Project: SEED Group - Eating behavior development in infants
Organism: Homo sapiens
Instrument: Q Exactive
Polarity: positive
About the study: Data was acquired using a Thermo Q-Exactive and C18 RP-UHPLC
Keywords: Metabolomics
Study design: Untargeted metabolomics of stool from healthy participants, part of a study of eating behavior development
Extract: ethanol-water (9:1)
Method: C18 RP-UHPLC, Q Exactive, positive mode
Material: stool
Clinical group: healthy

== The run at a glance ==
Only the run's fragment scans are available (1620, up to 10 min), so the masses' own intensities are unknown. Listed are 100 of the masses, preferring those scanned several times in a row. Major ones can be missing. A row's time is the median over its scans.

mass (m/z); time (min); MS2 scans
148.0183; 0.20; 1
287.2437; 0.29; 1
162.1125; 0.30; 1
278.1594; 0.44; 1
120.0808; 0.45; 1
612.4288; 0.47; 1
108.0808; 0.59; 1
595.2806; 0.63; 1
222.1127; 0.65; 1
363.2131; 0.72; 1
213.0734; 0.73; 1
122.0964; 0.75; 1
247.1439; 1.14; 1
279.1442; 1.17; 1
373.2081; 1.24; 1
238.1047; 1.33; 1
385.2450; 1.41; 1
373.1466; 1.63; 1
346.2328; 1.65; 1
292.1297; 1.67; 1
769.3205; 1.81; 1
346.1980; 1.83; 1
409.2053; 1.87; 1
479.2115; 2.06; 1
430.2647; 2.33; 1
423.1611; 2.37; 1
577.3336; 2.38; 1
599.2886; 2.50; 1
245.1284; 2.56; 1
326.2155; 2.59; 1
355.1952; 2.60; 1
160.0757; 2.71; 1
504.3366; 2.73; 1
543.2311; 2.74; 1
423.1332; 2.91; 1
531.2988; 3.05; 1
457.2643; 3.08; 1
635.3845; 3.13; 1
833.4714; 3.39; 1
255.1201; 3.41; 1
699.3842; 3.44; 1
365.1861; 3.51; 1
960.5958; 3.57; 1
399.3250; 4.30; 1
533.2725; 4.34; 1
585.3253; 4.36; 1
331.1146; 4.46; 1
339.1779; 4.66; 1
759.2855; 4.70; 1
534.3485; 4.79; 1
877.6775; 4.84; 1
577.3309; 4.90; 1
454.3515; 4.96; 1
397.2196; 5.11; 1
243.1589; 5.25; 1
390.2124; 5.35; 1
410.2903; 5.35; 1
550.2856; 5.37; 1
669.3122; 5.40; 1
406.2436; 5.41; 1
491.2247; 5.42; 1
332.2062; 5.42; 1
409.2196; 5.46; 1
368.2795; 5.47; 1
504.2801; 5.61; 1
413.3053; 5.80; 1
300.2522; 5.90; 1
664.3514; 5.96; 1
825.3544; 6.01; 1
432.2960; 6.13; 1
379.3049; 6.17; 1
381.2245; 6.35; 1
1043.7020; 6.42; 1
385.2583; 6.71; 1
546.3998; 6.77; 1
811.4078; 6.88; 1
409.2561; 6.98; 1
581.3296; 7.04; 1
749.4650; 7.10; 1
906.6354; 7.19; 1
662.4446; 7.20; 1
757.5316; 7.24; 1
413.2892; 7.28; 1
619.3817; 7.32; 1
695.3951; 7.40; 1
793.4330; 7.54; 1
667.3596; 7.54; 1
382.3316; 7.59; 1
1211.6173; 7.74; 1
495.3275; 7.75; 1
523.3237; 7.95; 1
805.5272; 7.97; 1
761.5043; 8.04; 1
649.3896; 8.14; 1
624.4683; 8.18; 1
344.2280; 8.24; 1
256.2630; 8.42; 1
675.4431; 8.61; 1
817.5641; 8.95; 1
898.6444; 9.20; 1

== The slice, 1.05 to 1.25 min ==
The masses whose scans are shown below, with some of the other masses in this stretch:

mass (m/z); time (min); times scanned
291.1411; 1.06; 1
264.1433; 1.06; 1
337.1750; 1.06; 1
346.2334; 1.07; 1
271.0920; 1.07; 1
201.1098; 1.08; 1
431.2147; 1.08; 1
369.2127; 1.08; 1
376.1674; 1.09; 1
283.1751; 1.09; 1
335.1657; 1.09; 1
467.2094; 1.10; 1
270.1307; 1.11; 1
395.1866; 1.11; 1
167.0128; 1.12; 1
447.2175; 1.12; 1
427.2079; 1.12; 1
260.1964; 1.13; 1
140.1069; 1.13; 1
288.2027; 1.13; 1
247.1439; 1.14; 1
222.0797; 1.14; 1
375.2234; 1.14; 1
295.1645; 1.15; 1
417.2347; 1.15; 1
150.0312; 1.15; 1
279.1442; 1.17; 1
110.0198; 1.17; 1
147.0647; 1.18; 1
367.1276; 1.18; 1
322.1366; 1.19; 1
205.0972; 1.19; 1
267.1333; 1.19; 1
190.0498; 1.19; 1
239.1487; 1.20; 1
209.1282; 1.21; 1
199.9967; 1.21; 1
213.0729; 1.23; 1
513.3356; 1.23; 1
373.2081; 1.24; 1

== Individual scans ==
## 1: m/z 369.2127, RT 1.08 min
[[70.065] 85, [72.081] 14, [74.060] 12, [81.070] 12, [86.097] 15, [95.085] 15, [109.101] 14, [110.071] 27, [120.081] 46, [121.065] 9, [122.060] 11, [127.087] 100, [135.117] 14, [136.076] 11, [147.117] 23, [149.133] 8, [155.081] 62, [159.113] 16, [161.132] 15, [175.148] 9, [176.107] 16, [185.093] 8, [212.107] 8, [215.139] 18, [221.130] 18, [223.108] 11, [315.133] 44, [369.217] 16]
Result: Small ions: 161.132 C12H17+, 159.113 C7H15N2O2+, 155.081 C7H11N2O2+, 149.133 C11H17+, 147.117 C11H15+, 136.076 C8H10NO+, 135.117 C10H15+, 127.087 C6H11N2O+, 122.060 C7H8NO+, 121.065 C8H9O+, 120.081 C8H10N+, 110.071 C5H8N3+, 109.101 C8H13+, 95.085 C7H11+, 86.097 C5H12N+, 81.070 C6H9+, 74.060 C3H8NO+, 72.081 C4H10N+, 70.065 C4H8N+. Ranked ion formulas (unconfirmed): C17H29N4O5+ 0.28. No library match.

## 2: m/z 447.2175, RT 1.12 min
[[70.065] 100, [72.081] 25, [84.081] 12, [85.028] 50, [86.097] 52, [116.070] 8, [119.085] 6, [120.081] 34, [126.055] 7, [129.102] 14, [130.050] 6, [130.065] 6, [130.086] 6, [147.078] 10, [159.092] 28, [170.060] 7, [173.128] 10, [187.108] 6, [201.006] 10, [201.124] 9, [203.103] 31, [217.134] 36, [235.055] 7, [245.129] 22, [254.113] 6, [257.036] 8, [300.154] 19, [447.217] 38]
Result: Small ions: 159.092 C10H11N2+, 130.086 C6H12NO2+, 130.065 C9H8N+, 130.050 C5H8NO3+, 129.102 C6H13N2O+, 126.055 C6H8NO2+, 120.081 C8H10N+, 119.085 C9H11+, 116.070 C5H10NO2+, 86.097 C5H12N+, 85.028 C4H5O2+, 84.081 C5H10N+, 72.081 C4H10N+, 70.065 C4H8N+. No confident formula. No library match.

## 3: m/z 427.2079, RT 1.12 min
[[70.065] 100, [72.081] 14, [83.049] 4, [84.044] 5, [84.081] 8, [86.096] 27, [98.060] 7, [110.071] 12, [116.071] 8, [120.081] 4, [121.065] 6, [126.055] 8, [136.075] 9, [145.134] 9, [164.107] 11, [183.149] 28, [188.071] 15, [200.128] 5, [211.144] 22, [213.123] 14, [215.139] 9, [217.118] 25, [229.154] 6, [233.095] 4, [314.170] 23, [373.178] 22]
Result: Best ion formula, uncertain: C20H31N2O8+. A better scan would help confirm this.
Fragment ions: 70.065: C4H8N+ | 72.081: C4H10N+ | 83.049: C5H7O+ | 84.044: C4H6NO+ | 84.081: C5H10N+ | 86.096: C5H12N+ | 98.060: C5H8NO+ | 116.071: C5H10NO2+ | 120.081: C8H10N+ | 121.065: C8H9O+ | 126.055: C6H8NO2+ | 136.075: C8H10NO+ | 145.134: C7H17N2O+ | 164.107: C10H14NO+ | 183.149: C10H19N2O+ | 188.071: C11H10NO2+ | 200.128: C10H18NO3+ | 211.144: C11H19N2O2+ | 213.123: C10H17N2O3+ | 215.139: C10H19N2O3+ | 217.118: C9H17N2O4+ | 229.154: C11H21N2O3+ | 373.178: C20H25N2O5+ loss of 3 H2O

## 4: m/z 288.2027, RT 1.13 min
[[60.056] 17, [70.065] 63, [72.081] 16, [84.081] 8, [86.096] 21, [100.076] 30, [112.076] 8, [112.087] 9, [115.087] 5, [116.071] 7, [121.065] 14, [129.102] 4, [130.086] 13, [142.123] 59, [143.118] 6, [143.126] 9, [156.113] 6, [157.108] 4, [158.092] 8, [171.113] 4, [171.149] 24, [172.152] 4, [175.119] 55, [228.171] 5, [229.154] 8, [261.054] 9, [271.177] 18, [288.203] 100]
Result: [M+H]+ of C12H25N5O3. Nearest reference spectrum isoleucylarginine, CCC(C)C(N)C(=O)NC(CCCN=C(N)N)C(=O)O; the fit is partial, so an isomer is as likely. Could also be 2-(2-amino-5-carbamimidamidopentanamido)-3-methylpentanoic acid (CCC(C)C(NC(=O)C(N)CCCN=C(N)N)C(=O)O). Belongs to Organic acids and derivatives > Carboxylic acids and derivatives.
Fragment ions: 70.065: C4H8N+ | 72.081: C4H10N+ | 84.081: C5H10N+ | 86.096: C5H12N+ | 100.076: C5H10NO+ | 112.087: C5H10N3+ | 115.087: C5H11N2O+ | 116.071: C5H10NO2+ | 129.102: C6H13N2O+ | 156.113: C7H14N3O+ | 157.108: C6H13N4O+ | 158.092: C6H12N3O2+ | 175.119: C6H15N4O2+ | 228.171: C11H22N3O2+ loss of CH4N2O | 229.154: C11H21N2O3+ loss of CH5N3 | 288.203: C12H26N5O3+ precursor

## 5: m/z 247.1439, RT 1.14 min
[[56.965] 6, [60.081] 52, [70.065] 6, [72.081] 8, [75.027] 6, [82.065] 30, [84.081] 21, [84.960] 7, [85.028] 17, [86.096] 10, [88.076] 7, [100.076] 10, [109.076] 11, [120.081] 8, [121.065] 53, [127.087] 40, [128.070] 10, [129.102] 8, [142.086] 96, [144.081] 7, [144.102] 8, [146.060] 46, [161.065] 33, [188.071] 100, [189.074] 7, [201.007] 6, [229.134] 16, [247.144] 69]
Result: Ion formula C14H19N2O2+; adduct and structure open.
Fragment ions: 60.081: C3H10N+ | 70.065: C4H8N+ | 72.081: C4H10N+ | 82.065: C5H8N+ | 84.081: C5H10N+ | 85.028: C4H5O2+ | 86.096: C5H12N+ | 88.076: C4H10NO+ | 100.076: C5H10NO+ | 109.076: C6H9N2+ | 120.081: C8H10N+ | 121.065: C8H9O+ | 127.087: C6H11N2O+ | 128.070: C6H10NO2+ | 129.102: C6H13N2O+ | 142.086: C7H12NO2+ | 144.081: C10H10N+ | 144.102: C7H14NO2+ | 146.060: C9H8NO+ | 188.071: C11H10NO2+ loss of C3H9N | 229.134: C14H17N2O+ loss of H2O | 247.144: C14H19N2O2+ precursor

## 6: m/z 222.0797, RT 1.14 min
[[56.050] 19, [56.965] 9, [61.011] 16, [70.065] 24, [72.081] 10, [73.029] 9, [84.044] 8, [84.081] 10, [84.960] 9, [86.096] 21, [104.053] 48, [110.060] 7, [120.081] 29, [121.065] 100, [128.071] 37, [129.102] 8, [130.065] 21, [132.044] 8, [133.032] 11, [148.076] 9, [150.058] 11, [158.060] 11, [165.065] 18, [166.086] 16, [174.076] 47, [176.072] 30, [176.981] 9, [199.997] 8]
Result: Likely formula C8H15NO4S ([M+H]+, ion C8H16NO4S+). Likely class: Carboxylic acids and derivatives.
Fragment ions: 56.050: C3H6N+ | 61.011: C2H5S+ | 70.065: C4H8N+ | 72.081: C4H10N+ | 73.029: C3H5O2+ | 84.044: C4H6NO+ | 84.081: C5H10N+ | 86.096: C5H12N+ | 104.053: C4H10NS+ | 110.060: C6H8NO+ | 120.081: C8H10N+ | 121.065: C8H9O+ | 128.071: C6H10NO2+ loss of C2H6O2S | 132.044: C8H6NO+ | 133.032: C5H9O2S+ loss of C3H7NO2 | 150.058: C5H12NO2S+ loss of C3H4O2 | 174.076: C7H12NO4+ loss of CH4S

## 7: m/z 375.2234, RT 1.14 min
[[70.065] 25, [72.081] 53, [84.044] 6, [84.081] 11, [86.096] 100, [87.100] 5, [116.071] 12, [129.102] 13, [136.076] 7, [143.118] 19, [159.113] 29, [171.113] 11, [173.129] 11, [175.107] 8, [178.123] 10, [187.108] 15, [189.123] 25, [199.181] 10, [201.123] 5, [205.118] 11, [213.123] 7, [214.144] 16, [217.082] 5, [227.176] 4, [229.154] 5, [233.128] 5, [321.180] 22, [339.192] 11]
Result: Best ion formula, uncertain: C16H31N4O6+.
Fragment ions: 70.065: C4H8N+ | 72.081: C4H10N+ | 84.044: C4H6NO+ | 84.081: C5H10N+ | 86.096: C5H12N+ | 116.071: C5H10NO2+ | 129.102: C6H13N2O+ | 136.076: C8H10NO+ | 143.118: C7H15N2O+ | 159.113: C7H15N2O2+ | 171.113: C8H15N2O2+ | 173.129: C8H17N2O2+ | 175.107: C7H15N2O3+ | 178.123: C11H16NO+ | 187.108: C8H15N2O3+ | 189.123: C8H17N2O3+ | 199.181: C11H23N2O+ | 201.123: C9H17N2O3+ | 205.118: C8H17N2O4+ | 213.123: C10H17N2O3+ | 214.144: C11H20NO3+ | 217.082: C8H13N2O5+ | 227.176: C12H23N2O2+ | 229.154: C11H21N2O3+ | 233.128: C13H17N2O2+

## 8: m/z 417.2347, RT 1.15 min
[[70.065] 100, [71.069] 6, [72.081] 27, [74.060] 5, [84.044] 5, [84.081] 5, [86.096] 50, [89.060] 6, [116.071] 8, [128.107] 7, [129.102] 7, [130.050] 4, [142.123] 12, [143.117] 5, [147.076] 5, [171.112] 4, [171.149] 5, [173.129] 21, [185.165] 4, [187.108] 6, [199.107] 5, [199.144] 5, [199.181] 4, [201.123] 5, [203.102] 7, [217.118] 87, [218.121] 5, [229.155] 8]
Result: Likely formula C18H32N4O7 ([M+H]+, ion C18H33N4O7+).
Fragment ions: 70.065: C4H8N+ | 72.081: C4H10N+ | 74.060: C3H8NO+ | 84.044: C4H6NO+ | 84.081: C5H10N+ | 86.096: C5H12N+ | 89.060: C4H9O2+ | 116.071: C5H10NO2+ | 128.107: C7H14NO+ | 129.102: C6H13N2O+ | 130.050: C5H8NO3+ | 142.123: C8H16NO+ | 143.117: C7H15N2O+ | 147.076: C5H11N2O3+ | 171.112: C8H15N2O2+ | 171.149: C9H19N2O+ | 173.129: C8H17N2O2+ | 185.165: C10H21N2O+ | 187.108: C8H15N2O3+ | 199.107: C9H15N2O3+ | 199.144: C10H19N2O2+ | 199.181: C11H23N2O+ | 201.123: C9H17N2O3+ | 203.102: C8H15N2O4+ | 217.118: C9H17N2O4+ | 229.155: C11H21N2O3+

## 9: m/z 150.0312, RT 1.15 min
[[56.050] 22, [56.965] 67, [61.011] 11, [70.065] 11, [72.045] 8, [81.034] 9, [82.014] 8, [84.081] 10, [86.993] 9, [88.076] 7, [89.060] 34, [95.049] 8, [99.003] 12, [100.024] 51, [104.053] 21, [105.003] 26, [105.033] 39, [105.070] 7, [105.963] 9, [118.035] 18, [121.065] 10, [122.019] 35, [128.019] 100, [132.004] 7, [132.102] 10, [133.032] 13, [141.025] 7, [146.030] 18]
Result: Losses from the precursor: HPO3 to 70.065. Small ions: 89.060 C4H9O2+, 81.034 C5H5O+, 72.045 C3H6NO+, 70.065 C4H8N+, 56.050 C3H6N+. No confident formula. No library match.

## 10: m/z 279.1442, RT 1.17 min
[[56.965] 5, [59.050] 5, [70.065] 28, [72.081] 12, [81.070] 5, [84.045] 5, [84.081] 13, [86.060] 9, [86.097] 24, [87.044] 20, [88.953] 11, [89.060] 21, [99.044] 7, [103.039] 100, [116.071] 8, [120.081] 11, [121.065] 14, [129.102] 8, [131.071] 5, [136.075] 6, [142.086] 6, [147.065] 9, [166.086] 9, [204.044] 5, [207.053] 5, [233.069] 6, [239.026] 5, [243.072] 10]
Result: Small ions: 142.086 C7H12NO2+, 131.071 C6H11O3+, 120.081 C8H10N+, 116.071 C5H10NO2+, 103.039 C4H7O3+, 89.060 C4H9O2+, 87.044 C4H7O2+, 86.097 C5H12N+, 86.060 C4H8NO+, 84.081 C5H10N+, 72.081 C4H10N+, 70.065 C4H8N+, 59.050 C3H7O+. No confident formula. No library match.

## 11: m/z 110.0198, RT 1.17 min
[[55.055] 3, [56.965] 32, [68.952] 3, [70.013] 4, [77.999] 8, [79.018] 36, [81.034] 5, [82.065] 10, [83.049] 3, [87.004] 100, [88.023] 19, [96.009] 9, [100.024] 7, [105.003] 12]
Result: Likely inorganic or metal-containing ion. A better scan would help confirm this.

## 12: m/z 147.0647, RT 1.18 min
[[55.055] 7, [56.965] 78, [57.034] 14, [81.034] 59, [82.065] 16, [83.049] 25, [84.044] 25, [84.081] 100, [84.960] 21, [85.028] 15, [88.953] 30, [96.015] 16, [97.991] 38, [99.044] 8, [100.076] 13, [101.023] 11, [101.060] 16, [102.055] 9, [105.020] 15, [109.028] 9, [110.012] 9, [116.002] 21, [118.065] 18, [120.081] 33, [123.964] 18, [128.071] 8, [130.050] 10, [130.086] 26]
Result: Losses from the precursor: CH2O2 to 101.060, C2H6O to 101.023, CH2O2 + H2O to 83.049. Small ions: 102.055 C4H8NO2+, 101.060 C5H9O2+, 101.023 C4H5O3+, 99.044 C5H7O2+, 85.028 C4H5O2+, 84.081 C5H10N+, 84.044 C4H6NO+, 83.049 C5H7O+, 82.065 C5H8N+, 81.034 C5H5O+, 57.034 C3H5O+, 55.055 C4H7+. No confident formula. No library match.

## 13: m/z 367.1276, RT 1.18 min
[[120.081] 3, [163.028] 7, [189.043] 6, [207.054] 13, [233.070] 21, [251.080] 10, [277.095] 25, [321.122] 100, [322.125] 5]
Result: Losses from the precursor: CH2O2 to 321.122. Ranked ion formulas (unconfirmed): C12H23N4O7S+ 0.23. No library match.

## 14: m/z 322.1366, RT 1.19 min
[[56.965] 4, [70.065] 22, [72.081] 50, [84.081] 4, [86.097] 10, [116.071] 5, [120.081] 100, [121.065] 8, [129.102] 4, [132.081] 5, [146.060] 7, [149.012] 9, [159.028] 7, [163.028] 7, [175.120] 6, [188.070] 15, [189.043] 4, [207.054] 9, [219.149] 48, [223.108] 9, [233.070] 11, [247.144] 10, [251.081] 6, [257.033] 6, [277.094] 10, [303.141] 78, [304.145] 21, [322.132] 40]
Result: Small ions: 132.081 C9H10N+, 121.065 C8H9O+, 120.081 C8H10N+, 86.097 C5H12N+, 72.081 C4H10N+, 70.065 C4H8N+. Ranked ion formulas (unconfirmed): C16H21FN3OS+ 0.21. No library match.

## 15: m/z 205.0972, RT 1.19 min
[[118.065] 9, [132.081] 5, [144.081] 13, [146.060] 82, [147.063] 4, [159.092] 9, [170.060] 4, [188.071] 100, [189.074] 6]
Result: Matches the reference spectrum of Tryptophan. Formula C11H12N2O2, ion [M+H]+, structure c1ccc2[nH]cc(CC(N)C(=O)O)c2c1. Alternative with the same formula: O=C(O)CNCc1c[nH]c2ccccc12. (Indoles and derivatives).
Fragment ions: 118.065: C8H8N+ loss of C3H5NO2 | 132.081: C9H10N+ loss of C2H3NO2 | 144.081: C10H10N+ loss of CH3NO2 | 146.060: C9H8NO+ loss of C2H5NO | 159.092: C10H11N2+ loss of CH2O2 | 170.060: C11H8NO+ loss of H2O + NH3 | 188.071: C11H10NO2+ loss of NH3

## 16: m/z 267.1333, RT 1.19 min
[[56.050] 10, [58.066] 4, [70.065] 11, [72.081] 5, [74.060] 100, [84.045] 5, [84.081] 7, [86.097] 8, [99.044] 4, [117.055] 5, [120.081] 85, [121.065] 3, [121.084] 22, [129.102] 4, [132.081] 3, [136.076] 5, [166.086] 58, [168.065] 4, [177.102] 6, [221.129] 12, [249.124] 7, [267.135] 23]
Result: [M+H]+ of H-Thr-Phe-OH (C13H18N2O4); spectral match. CC(O)C(N)C(=O)NC(Cc1ccccc1)C(=O)O. Belongs to Organic acids and derivatives > Carboxylic acids and derivatives.
Fragment ions: 56.050: C3H6N+ | 58.066: C3H8N+ | 70.065: C4H8N+ | 72.081: C4H10N+ | 74.060: C3H8NO+ | 84.045: C4H6NO+ | 84.081: C5H10N+ | 86.097: C5H12N+ | 120.081: C8H10N+ phenylalanine immonium | 129.102: C6H13N2O+ | 136.076: C8H10NO+ | 166.086: C9H12NO2+ from *NC(Cc1ccccc1)C(=O)O | 177.102: C10H13N2O+ loss of C3H6O3 | 221.129: C12H17N2O2+ loss of CH2O2 | 249.124: C13H17N2O3+ loss of H2O | 267.135: C13H19N2O4+ precursor

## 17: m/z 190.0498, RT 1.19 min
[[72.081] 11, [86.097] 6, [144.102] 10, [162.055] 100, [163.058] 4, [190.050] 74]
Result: Likely formula C10H7NO3 ([M+H]+, ion C10H8NO3+).
Fragment ions: 162.055: C9H8NO2+ loss of CO | 190.050: C10H8NO3+ precursor

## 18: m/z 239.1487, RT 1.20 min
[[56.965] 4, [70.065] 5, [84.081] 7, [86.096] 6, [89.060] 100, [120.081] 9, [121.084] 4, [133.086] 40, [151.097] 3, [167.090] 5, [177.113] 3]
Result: [M+H]+ of C10H22O6; best candidate, uncertain: pentaethylene glycol, OCCOCCOCCOCCOCCO.
Fragment ions: 89.060: C4H9O2+
Candidates for C10H22O6 [M+H]+, with the chance of each: pentaethylene glycol, OCCOCCOCCOCCOCCO (63%) | 4-[2-[2-(2-hydroxyethoxy)ethoxy]ethoxy]butane-1,3-diol, OCCOCCOCCOCC(O)CCO (4%) | 2-[2-[1-[2-(2-hydroxyethoxy)ethoxy]ethoxy]ethoxy]ethanol, CC(OCCOCCO)OCCOCCO (4%) | none of these (29%)

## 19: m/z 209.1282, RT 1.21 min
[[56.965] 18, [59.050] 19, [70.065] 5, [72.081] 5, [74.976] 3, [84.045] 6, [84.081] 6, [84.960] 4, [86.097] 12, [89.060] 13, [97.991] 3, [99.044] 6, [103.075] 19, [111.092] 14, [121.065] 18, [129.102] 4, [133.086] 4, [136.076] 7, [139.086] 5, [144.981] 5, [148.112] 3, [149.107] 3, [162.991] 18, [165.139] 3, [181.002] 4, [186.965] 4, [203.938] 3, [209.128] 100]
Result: Best ion formula, uncertain: C11H17N2O2+.
Fragment ions: 59.050: C3H7O+ | 70.065: C4H8N+ | 72.081: C4H10N+ | 84.045: C4H6NO+ | 84.081: C5H10N+ | 86.097: C5H12N+ | 99.044: C5H7O2+ | 103.075: C5H11O2+ | 111.092: C6H11N2+ loss of C5H6O2 | 121.065: C8H9O+ loss of C3H8N2O | 129.102: C6H13N2O+ loss of C5H4O | 136.076: C8H10NO+ loss of C3H7NO | 139.086: C7H11N2O+ loss of C4H6O | 148.112: C10H14N+ loss of CH3NO2 | 149.107: C9H13N2+ loss of C2H4O2 | 165.139: C10H17N2+ loss of CO2 | 209.128: C11H17N2O2+ precursor

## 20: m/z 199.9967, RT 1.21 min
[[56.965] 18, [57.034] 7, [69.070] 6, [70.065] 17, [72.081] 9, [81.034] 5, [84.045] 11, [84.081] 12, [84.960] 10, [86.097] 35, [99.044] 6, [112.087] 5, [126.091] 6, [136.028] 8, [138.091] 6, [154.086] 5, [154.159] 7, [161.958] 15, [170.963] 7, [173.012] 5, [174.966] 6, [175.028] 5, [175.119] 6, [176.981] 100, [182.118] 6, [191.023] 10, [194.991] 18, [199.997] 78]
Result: Likely iron adduct ion: FeC2H9N4O2Na+. A better scan would help confirm this.

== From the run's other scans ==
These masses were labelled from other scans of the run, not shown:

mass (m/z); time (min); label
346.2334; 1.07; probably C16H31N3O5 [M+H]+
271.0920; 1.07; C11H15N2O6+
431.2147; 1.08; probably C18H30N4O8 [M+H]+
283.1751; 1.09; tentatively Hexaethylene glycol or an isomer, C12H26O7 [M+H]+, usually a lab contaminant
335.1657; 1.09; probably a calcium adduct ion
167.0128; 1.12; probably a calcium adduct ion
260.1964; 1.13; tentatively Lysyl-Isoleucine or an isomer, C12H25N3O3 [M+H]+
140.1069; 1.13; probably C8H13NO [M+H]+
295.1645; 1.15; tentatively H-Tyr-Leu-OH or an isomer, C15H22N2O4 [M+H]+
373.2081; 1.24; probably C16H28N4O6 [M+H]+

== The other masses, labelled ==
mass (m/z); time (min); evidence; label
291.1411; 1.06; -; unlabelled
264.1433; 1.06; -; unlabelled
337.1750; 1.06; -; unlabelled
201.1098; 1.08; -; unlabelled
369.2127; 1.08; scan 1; unlabelled
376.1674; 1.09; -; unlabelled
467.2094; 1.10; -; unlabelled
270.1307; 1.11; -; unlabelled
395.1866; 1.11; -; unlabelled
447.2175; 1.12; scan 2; unlabelled
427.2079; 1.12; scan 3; tentatively C20H31N2O8+
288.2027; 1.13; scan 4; tentatively isoleucylarginine or an isomer, C12H25N5O3 [M+H]+
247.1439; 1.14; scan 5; C14H19N2O2+
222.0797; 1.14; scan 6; probably C8H15NO4S [M+H]+
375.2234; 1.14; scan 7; tentatively C16H31N4O6+
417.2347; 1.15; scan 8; probably C18H32N4O7 [M+H]+
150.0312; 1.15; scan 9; unlabelled
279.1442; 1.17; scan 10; unlabelled
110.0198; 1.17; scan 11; probably an inorganic or metal-containing ion
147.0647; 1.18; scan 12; unlabelled
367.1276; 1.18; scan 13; unlabelled
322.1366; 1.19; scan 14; unlabelled
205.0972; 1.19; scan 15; putatively Tryptophan or an isomer, C11H12N2O2 [M+H]+
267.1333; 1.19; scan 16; putatively H-Thr-Phe-OH, C13H18N2O4 [M+H]+
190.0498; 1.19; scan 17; probably C10H7NO3 [M+H]+
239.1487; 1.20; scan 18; tentatively pentaethylene glycol, C10H22O6 [M+H]+, usually a lab contaminant
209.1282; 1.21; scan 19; tentatively C11H17N2O2+
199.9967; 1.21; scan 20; probably an iron adduct ion
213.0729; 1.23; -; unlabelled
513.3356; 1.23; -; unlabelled